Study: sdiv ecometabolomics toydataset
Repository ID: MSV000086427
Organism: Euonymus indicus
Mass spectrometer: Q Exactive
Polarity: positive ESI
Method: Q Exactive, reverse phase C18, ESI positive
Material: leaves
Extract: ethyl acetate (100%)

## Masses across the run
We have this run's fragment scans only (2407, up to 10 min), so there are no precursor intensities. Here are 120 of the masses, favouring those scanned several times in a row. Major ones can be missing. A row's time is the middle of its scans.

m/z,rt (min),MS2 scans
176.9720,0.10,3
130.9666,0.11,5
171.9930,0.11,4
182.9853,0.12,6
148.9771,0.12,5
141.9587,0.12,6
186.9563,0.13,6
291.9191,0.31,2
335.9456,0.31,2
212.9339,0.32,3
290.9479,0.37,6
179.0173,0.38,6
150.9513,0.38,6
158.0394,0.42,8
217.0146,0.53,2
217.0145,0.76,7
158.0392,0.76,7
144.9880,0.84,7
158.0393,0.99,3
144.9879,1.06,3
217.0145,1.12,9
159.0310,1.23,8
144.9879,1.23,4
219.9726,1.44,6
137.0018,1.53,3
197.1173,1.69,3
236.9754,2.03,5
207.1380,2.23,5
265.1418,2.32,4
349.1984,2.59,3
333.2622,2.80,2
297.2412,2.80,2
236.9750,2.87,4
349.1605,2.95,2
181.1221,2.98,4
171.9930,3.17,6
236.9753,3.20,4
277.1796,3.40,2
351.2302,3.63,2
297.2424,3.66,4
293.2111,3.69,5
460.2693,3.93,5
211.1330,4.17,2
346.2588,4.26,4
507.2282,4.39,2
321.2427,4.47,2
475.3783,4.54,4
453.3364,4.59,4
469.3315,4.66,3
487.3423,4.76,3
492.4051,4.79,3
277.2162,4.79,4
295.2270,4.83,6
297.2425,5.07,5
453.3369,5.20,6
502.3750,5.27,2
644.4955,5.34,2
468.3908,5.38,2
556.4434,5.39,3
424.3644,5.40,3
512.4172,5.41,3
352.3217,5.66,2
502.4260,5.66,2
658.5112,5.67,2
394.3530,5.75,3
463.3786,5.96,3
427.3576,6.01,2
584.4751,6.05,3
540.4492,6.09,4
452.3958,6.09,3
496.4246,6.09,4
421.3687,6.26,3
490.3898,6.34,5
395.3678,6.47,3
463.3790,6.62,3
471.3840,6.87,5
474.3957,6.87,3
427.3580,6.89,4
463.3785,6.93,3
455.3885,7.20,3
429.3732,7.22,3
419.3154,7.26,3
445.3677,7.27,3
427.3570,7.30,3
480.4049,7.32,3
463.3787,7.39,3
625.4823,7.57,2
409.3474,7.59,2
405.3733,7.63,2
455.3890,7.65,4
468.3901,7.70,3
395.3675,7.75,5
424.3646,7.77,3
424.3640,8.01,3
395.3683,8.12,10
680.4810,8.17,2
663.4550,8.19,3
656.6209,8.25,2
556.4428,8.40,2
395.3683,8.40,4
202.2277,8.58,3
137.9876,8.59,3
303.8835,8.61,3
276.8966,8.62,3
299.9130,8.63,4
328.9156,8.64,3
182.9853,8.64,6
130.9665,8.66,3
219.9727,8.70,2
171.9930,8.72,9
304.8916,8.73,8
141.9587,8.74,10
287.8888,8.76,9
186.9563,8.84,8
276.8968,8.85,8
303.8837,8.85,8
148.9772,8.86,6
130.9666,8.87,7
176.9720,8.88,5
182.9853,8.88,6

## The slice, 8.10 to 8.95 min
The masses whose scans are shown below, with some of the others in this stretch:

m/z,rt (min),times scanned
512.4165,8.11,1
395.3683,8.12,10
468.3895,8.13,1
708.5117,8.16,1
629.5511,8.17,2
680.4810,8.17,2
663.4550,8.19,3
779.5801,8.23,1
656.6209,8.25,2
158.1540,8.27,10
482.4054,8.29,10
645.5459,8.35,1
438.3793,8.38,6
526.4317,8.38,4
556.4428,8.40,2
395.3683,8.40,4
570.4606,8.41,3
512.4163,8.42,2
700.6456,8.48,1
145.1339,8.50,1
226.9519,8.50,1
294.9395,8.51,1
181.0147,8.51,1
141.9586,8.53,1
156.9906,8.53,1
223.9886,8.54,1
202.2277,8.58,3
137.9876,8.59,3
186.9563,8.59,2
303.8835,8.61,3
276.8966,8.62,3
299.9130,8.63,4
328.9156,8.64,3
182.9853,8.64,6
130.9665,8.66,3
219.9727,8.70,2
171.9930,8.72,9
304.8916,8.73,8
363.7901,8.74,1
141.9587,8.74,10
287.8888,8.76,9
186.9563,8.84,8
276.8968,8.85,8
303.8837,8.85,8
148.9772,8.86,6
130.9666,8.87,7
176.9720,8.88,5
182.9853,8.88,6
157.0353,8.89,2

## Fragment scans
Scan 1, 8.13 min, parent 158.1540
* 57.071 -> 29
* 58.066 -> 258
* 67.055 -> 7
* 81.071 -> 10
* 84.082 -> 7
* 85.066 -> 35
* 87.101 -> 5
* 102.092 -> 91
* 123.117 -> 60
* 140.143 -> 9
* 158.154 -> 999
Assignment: [M+H]+ of C9H19NO, probably 2,2,6,6-Tetramethyl-4-piperidinol, CC1(C)CC(O)CC(C)(C)N1.
Assigned peaks: 57.071 = C4H9+ | 58.066 = C3H8N+ | 81.071 = C6H9+ | 85.066 = C5H9O+ loss of C4H11N | 102.092 = C5H12NO+ loss of C4H8 | 123.117 = C9H15+ loss of H2O + NH3 | 158.154 = C9H20NO+ (precursor)
Possible structures for C9H19NO [M+H]+ (probability): 0.77 2,2,6,6-Tetramethyl-4-piperidinol, CC1(C)CC(O)CC(C)(C)N1 | 0.23 something else

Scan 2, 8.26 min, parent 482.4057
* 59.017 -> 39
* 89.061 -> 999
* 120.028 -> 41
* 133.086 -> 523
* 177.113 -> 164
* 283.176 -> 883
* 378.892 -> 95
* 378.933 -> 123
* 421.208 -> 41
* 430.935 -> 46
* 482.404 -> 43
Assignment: Likely formula C25H52O7 ([M+NH4]+, ion C25H56NO7+). Class: Organooxygen compounds.
Assigned peaks: 283.176 = C12H27O7+ | 482.404 = C25H56NO7+ (precursor)
Possible structures for C25H52O7 [M+NH4]+ (probability): 0.28 CCCCCCCCCCCCCOCCOCCOCCOCCOCCOCCO | 0.06 CCCCCCCCCCCC(C)OCCOCCOCCOCCOCCOCCO (in silico) | 0.66 something else

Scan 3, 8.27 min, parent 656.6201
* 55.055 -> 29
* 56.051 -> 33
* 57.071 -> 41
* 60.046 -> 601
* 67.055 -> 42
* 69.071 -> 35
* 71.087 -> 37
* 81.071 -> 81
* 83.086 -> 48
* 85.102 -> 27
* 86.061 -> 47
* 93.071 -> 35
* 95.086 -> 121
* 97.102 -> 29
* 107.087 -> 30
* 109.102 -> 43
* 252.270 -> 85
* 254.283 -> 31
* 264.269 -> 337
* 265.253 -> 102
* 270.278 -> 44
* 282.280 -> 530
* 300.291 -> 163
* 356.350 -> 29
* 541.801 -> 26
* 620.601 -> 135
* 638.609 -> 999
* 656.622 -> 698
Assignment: A weak lead: Cer 40:0;O4, C40H81NO5, [M+H]+.
Assigned peaks: 57.071 = C4H9+ | 60.046 = C2H6NO+ | 67.055 = C5H7+ | 81.071 = C6H9+ | 83.086 = C6H11+ | 86.061 = C4H8NO+ | 95.086 = C7H11+ | 109.102 = C8H13+ | 252.270 = C17H34N+ | 264.269 = C18H34N+ | 265.253 = C18H33O+ | 282.280 = C18H36NO+ | 300.291 = C18H38NO2+ | 620.601 = C40H78NO3+ loss of 2 H2O | 638.609 = C40H80NO4+ loss of H2O | 656.622 = C40H82NO5+ (precursor)

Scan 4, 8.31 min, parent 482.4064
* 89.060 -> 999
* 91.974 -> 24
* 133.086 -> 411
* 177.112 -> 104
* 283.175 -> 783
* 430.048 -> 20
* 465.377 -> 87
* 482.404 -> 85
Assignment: Likely formula C25H52O7 ([M+NH4]+, ion C25H56NO7+). Class: Organooxygen compounds.
Assigned peaks: 283.175 = C12H27O7+ | 482.404 = C25H56NO7+ (precursor)
Possible structures for C25H52O7 [M+NH4]+ (probability): 0.28 CCCCCCCCCCCCCOCCOCCOCCOCCOCCOCCO | 0.06 CCCCCCCCCCCC(C)OCCOCCOCCOCCOCCOCCO (in silico) | 0.66 something else

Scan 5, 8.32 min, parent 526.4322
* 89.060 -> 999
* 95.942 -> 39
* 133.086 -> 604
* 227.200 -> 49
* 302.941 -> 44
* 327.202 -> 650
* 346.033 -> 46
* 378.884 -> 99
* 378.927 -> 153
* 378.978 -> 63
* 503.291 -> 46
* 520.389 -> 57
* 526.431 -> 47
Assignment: Likely formula C27H56O8 ([M+NH4]+, ion C27H60NO8+). Class: Organooxygen compounds.
Assigned peaks: 327.202 = C14H31O8+ | 526.431 = C27H60NO8+ (precursor)

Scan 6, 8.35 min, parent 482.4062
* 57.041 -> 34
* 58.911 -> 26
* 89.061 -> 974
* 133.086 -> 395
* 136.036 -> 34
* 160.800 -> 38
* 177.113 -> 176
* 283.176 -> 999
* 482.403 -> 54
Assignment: Likely formula C25H52O7 ([M+NH4]+, ion C25H56NO7+). Class: Organooxygen compounds.
Assigned peaks: 283.176 = C12H27O7+ | 482.403 = C25H56NO7+ (precursor)
Possible structures for C25H52O7 [M+NH4]+ (probability): 0.28 CCCCCCCCCCCCCOCCOCCOCCOCCOCCOCCO | 0.06 CCCCCCCCCCCC(C)OCCOCCOCCOCCOCCOCCO (in silico) | 0.66 something else

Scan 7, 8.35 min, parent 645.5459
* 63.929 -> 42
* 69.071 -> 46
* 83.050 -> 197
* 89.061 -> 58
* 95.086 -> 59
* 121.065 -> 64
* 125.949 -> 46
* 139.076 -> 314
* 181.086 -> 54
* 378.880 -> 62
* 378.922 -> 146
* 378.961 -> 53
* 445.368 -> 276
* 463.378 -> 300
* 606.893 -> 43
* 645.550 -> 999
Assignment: Tentative composition C41H73O5+.
Assigned peaks: 69.071 = C5H9+ | 83.050 = C5H7O+ | 95.086 = C7H11+ | 121.065 = C8H9O+ | 139.076 = C8H11O2+ | 181.086 = C10H13O3+ | 445.368 = C29H49O3+ | 645.550 = C41H73O5+ (precursor)

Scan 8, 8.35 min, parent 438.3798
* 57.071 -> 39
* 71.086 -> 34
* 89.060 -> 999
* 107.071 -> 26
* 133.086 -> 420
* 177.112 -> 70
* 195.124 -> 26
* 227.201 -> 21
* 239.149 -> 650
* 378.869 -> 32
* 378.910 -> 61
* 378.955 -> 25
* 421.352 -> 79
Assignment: Likely formula C23H48O6 ([M+NH4]+, ion C23H52NO6+). Class: Organooxygen compounds.
Assigned peaks: 239.149 = C10H23O6+
Possible structures for C23H48O6 [M+NH4]+ (probability): 0.13 2-[2-[2-[2-(2-tridecoxyethoxy)ethoxy]ethoxy]ethoxy]ethanol, CCCCCCCCCCCCCOCCOCCOCCOCCOCCO | 0.08 CCCCCCCCCCCC(C)OCCOCCOCCOCCOCCO (in silico) | 0.03 CCCCCCCC(CCCCC)OCCOCCOCCOCCOCCO | 0.76 something else

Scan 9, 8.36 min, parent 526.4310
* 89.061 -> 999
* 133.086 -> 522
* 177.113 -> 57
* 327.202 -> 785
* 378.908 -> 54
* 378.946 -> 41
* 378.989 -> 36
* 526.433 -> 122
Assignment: Likely formula C27H56O8 ([M+NH4]+, ion C27H60NO8+). Class: Organooxygen compounds.
Assigned peaks: 327.202 = C14H31O8+ | 526.433 = C27H60NO8+ (precursor)
Possible structures for C27H56O8 [M+NH4]+ (probability): 0.19 CCCCCCCCCCCCCOCCOCCOCCOCCOCCOCCOCCO | 0.10 CCCCCCCCCCCC(C)OCCOCCOCCOCCOCCOCCOCCO (in silico) | 0.71 something else

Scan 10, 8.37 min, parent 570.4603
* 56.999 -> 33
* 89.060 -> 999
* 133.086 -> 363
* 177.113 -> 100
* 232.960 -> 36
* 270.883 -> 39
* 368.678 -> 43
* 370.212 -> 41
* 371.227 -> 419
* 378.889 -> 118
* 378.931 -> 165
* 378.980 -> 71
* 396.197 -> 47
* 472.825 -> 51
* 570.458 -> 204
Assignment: Likely formula C29H60O9 ([M+NH4]+, ion C29H64NO9+). Class: Organooxygen compounds.
Assigned peaks: 89.060 = C4H9O2+ | 133.086 = C6H13O3+ | 177.113 = C8H17O4+ | 570.458 = C29H64NO9+ (precursor)
Possible structures for C29H60O9 [M+NH4]+ (probability): 0.26 CCCCCCCCCCCC(C)OCCOCCOCCOCCOCCOCCOCCOCCO | 0.14 CCCCCCCCCCCCCOCCOCCOCCOCCOCCOCCOCCOCCO | 0.04 CCCCCCCCCCC(CC)OCCOCCOCCOCCOCCOCCOCCOCCO (in silico) | 0.03 CCCCCCC(CCCCCC)OCCOCCOCCOCCOCCOCCOCCOCCO (in silico) | 0.53 something else

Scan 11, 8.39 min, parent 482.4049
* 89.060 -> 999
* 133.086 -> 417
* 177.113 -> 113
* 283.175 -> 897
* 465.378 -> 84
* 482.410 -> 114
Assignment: Likely formula C25H52O7 ([M+NH4]+, ion C25H56NO7+). Class: Organooxygen compounds.
Possible structures for C25H52O7 [M+NH4]+ (probability): 0.28 CCCCCCCCCCCCCOCCOCCOCCOCCOCCOCCO | 0.06 CCCCCCCCCCCC(C)OCCOCCOCCOCCOCCOCCO (in silico) | 0.66 something else

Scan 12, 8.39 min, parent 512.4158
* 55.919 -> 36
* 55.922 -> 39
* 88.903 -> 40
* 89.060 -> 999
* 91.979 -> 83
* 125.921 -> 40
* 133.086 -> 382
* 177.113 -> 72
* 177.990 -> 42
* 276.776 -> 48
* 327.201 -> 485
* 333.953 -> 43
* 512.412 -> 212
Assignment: Likely formula C26H54O8 ([M+NH4]+, ion C26H58NO8+). Class: Organooxygen compounds.
Assigned peaks: 89.060 = C4H9O2+ | 133.086 = C6H13O3+ | 177.113 = C8H17O4+ | 512.412 = C26H58NO8+ (precursor)

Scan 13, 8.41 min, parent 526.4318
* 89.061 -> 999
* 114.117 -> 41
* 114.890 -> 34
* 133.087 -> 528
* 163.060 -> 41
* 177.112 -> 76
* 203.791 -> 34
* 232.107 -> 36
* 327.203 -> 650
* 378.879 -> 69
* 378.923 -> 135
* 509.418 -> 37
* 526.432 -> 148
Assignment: Likely formula C27H56O8 ([M+NH4]+, ion C27H60NO8+). Class: Organooxygen compounds.
Assigned peaks: 163.060 = C6H11O5+ | 327.203 = C14H31O8+ | 526.432 = C27H60NO8+ (precursor)
Possible structures for C27H56O8 [M+NH4]+ (probability): 0.19 CCCCCCCCCCCCCOCCOCCOCCOCCOCCOCCOCCO | 0.10 CCCCCCCCCCCC(C)OCCOCCOCCOCCOCCOCCOCCO (in silico) | 0.71 something else

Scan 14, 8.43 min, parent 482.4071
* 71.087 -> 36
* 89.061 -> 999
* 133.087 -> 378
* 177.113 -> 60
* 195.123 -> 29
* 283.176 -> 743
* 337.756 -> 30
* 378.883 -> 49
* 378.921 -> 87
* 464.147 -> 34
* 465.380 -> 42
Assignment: Likely formula C25H52O7 ([M+NH4]+, ion C25H56NO7+). Class: Organooxygen compounds.
Assigned peaks: 283.176 = C12H27O7+ | 465.380 = C25H53O7+ loss of NH3
Possible structures for C25H52O7 [M+NH4]+ (probability): 0.28 CCCCCCCCCCCCCOCCOCCOCCOCCOCCOCCO | 0.06 CCCCCCCCCCCC(C)OCCOCCOCCOCCOCCOCCO (in silico) | 0.66 something else

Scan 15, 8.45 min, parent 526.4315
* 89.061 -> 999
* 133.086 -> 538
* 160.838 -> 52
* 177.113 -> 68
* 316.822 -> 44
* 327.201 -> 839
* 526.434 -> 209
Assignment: Likely formula C27H56O8 ([M+NH4]+, ion C27H60NO8+).
Possible structures for C27H56O8 [M+NH4]+ (probability): 0.19 CCCCCCCCCCCCCOCCOCCOCCOCCOCCOCCOCCO | 0.10 CCCCCCCCCCCC(C)OCCOCCOCCOCCOCCOCCOCCO (in silico) | 0.71 something else

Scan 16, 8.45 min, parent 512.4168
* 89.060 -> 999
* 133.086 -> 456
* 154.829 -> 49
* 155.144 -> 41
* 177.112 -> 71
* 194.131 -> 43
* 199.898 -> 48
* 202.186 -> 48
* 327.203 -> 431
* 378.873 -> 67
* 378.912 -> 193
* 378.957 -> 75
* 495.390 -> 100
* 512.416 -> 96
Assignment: Likely formula C26H54O8 ([M+NH4]+, ion C26H58NO8+). Class: Organooxygen compounds.
Assigned peaks: 89.060 = C4H9O2+ | 133.086 = C6H13O3+ | 155.144 = C10H19O+ | 177.112 = C8H17O4+ | 327.203 = C14H31O8+ | 495.390 = C26H55O8+ loss of NH3 | 512.416 = C26H58NO8+ (precursor)

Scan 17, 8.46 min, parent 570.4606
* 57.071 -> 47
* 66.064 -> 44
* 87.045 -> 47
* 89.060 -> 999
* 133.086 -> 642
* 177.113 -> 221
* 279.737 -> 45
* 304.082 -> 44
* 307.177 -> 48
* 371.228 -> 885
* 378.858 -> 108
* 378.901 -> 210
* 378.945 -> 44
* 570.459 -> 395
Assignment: Likely formula C29H60O9 ([M+NH4]+, ion C29H64NO9+). Class: Organooxygen compounds.
Assigned peaks: 57.071 = C4H9+ | 87.045 = C4H7O2+ | 89.060 = C4H9O2+ | 133.086 = C6H13O3+ | 177.113 = C8H17O4+ | 307.177 = C14H27O7+ | 371.228 = C16H35O9+ | 570.459 = C29H64NO9+ (precursor)
Possible structures for C29H60O9 [M+NH4]+ (probability): 0.26 CCCCCCCCCCCC(C)OCCOCCOCCOCCOCCOCCOCCOCCO | 0.14 CCCCCCCCCCCCCOCCOCCOCCOCCOCCOCCOCCOCCO | 0.04 CCCCCCCCCCC(CC)OCCOCCOCCOCCOCCOCCOCCOCCO (in silico) | 0.03 CCCCCCC(CCCCCC)OCCOCCOCCOCCOCCOCCOCCOCCO (in silico) | 0.53 something else

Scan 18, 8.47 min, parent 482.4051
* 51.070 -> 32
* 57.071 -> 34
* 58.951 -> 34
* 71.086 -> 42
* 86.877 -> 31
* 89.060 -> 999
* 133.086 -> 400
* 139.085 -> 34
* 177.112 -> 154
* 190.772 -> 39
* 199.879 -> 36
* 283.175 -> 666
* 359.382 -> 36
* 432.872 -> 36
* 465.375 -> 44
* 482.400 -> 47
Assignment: Likely formula C25H52O7 ([M+NH4]+, ion C25H56NO7+). Class: Organooxygen compounds.
Assigned peaks: 71.086 = C5H11+ | 283.175 = C12H27O7+
Possible structures for C25H52O7 [M+NH4]+ (probability): 0.28 CCCCCCCCCCCCCOCCOCCOCCOCCOCCOCCO | 0.06 CCCCCCCCCCCC(C)OCCOCCOCCOCCOCCOCCO (in silico) | 0.66 something else

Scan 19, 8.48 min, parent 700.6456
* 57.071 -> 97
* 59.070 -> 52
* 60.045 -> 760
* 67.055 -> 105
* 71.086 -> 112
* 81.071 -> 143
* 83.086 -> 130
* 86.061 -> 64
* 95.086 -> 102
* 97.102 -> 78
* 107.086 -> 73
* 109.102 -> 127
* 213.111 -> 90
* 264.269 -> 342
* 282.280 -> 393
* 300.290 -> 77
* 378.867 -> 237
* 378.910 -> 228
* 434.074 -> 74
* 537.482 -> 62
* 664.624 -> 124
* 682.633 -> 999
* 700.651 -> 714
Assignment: Composition C42H86NO6+; not identified further.
Assigned peaks: 57.071 = C4H9+ | 60.045 = C2H6NO+ | 67.055 = C5H7+ | 71.086 = C5H11+ | 81.071 = C6H9+ | 83.086 = C6H11+ | 86.061 = C4H8NO+ | 95.086 = C7H11+ | 97.102 = C7H13+ | 107.086 = C8H11+ | 109.102 = C8H13+ | 264.269 = C18H34N+ | 282.280 = C18H36NO+ | 300.290 = C18H38NO2+ | 664.624 = C42H82NO4+ loss of 2 H2O | 700.651 = C42H86NO6+ (precursor)

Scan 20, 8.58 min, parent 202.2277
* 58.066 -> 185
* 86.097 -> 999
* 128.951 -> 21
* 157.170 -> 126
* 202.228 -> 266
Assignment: Composition C11H28N3+; not identified further.
Assigned peaks: 58.066 = C3H8N+ | 86.097 = C5H12N+ | 157.170 = C9H21N2+ loss of C2H7N | 202.228 = C11H28N3+ (precursor)
Possible structures for C11H27N3 [M+H]+ (probability): 0.37 2,6,10-Trimethyl-2,6,10-triazaundecane, CN(C)CCCN(C)CCCN(C)C | 0.63 something else

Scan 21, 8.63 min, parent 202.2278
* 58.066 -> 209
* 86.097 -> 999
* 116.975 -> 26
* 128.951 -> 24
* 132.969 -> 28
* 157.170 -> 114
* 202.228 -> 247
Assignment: Composition C11H28N3+; not identified further.
Assigned peaks: 58.066 = C3H8N+ | 86.097 = C5H12N+ | 157.170 = C9H21N2+ loss of C2H7N | 202.228 = C11H28N3+ (precursor)
Possible structures for C11H27N3 [M+H]+ (probability): 0.37 2,6,10-Trimethyl-2,6,10-triazaundecane, CN(C)CCCN(C)CCCN(C)C | 0.63 something else

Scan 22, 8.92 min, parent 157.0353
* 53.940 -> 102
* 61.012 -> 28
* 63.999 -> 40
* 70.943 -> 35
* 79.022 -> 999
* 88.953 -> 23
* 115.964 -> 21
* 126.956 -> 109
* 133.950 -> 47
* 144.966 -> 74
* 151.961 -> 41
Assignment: Composition C4H13O2S2+; not identified further.
Assigned peaks: 79.022 = C2H7OS+ loss of C2H6OS

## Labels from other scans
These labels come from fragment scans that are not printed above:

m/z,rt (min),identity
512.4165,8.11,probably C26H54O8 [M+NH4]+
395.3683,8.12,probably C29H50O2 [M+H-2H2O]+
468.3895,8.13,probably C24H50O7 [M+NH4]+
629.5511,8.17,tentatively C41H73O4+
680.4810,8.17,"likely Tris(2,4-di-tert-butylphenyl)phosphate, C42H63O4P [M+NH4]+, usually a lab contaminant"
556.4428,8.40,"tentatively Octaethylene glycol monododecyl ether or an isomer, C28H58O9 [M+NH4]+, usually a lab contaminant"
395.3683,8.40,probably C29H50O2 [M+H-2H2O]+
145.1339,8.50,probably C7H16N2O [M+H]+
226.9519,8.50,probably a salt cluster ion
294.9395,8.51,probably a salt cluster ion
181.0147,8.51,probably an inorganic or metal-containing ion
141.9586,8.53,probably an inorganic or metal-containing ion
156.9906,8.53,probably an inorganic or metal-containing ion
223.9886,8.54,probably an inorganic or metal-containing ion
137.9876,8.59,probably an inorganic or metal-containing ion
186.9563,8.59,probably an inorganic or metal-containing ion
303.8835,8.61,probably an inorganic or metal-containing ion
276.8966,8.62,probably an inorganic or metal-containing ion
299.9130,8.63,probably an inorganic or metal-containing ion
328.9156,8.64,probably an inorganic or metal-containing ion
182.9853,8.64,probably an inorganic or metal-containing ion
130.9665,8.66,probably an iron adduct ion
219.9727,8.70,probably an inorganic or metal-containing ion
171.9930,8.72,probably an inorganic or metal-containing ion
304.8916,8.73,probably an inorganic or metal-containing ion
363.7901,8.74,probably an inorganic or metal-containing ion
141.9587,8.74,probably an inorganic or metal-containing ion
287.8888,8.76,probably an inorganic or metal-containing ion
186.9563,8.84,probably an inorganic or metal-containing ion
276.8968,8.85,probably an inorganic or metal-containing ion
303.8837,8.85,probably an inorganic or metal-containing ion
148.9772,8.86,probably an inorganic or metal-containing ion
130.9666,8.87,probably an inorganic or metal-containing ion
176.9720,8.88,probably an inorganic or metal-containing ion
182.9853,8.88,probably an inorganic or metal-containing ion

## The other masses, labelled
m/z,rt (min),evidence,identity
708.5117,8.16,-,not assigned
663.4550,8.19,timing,"probably [M+H]+ of the molecule that gives 680.4810 (likely Tris(2,4-di-tert-butylphenyl)phosphate), usually a lab contaminant"
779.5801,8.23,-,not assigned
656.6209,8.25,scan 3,"tentatively Cer 40:0;O4, C40H81NO5 [M+H]+"
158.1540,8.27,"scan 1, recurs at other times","likely 2,2,6,6-Tetramethyl-4-piperidinol, C9H19NO [M+H]+, usually a lab contaminant (perhaps background, or a peak's tail)"
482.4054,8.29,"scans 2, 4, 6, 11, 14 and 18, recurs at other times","probably C25H52O7 [M+NH4]+ (perhaps background, or a peak's tail)"
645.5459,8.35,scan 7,tentatively C41H73O5+
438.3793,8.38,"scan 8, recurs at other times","probably C23H48O6 [M+NH4]+ (perhaps background, or a peak's tail)"
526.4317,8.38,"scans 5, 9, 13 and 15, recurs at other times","probably C27H56O8 [M+NH4]+ (perhaps background, or a peak's tail)"
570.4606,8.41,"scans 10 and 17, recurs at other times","probably C29H60O9 [M+NH4]+ (perhaps background, or a peak's tail)"
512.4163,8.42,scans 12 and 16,probably C26H54O8 [M+NH4]+
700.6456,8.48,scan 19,C42H86NO6+
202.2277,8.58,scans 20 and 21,C11H28N3+
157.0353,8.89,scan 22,C4H13O2S2+

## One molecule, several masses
- At 8.17 min, 2 masses probably come from one molecule, likely Tris(2,4-di-tert-butylphenyl)phosphate (C42H63O4P), usually a lab contaminant: 680.4810 [M+NH4]+ and 663.4550 [M+H]+.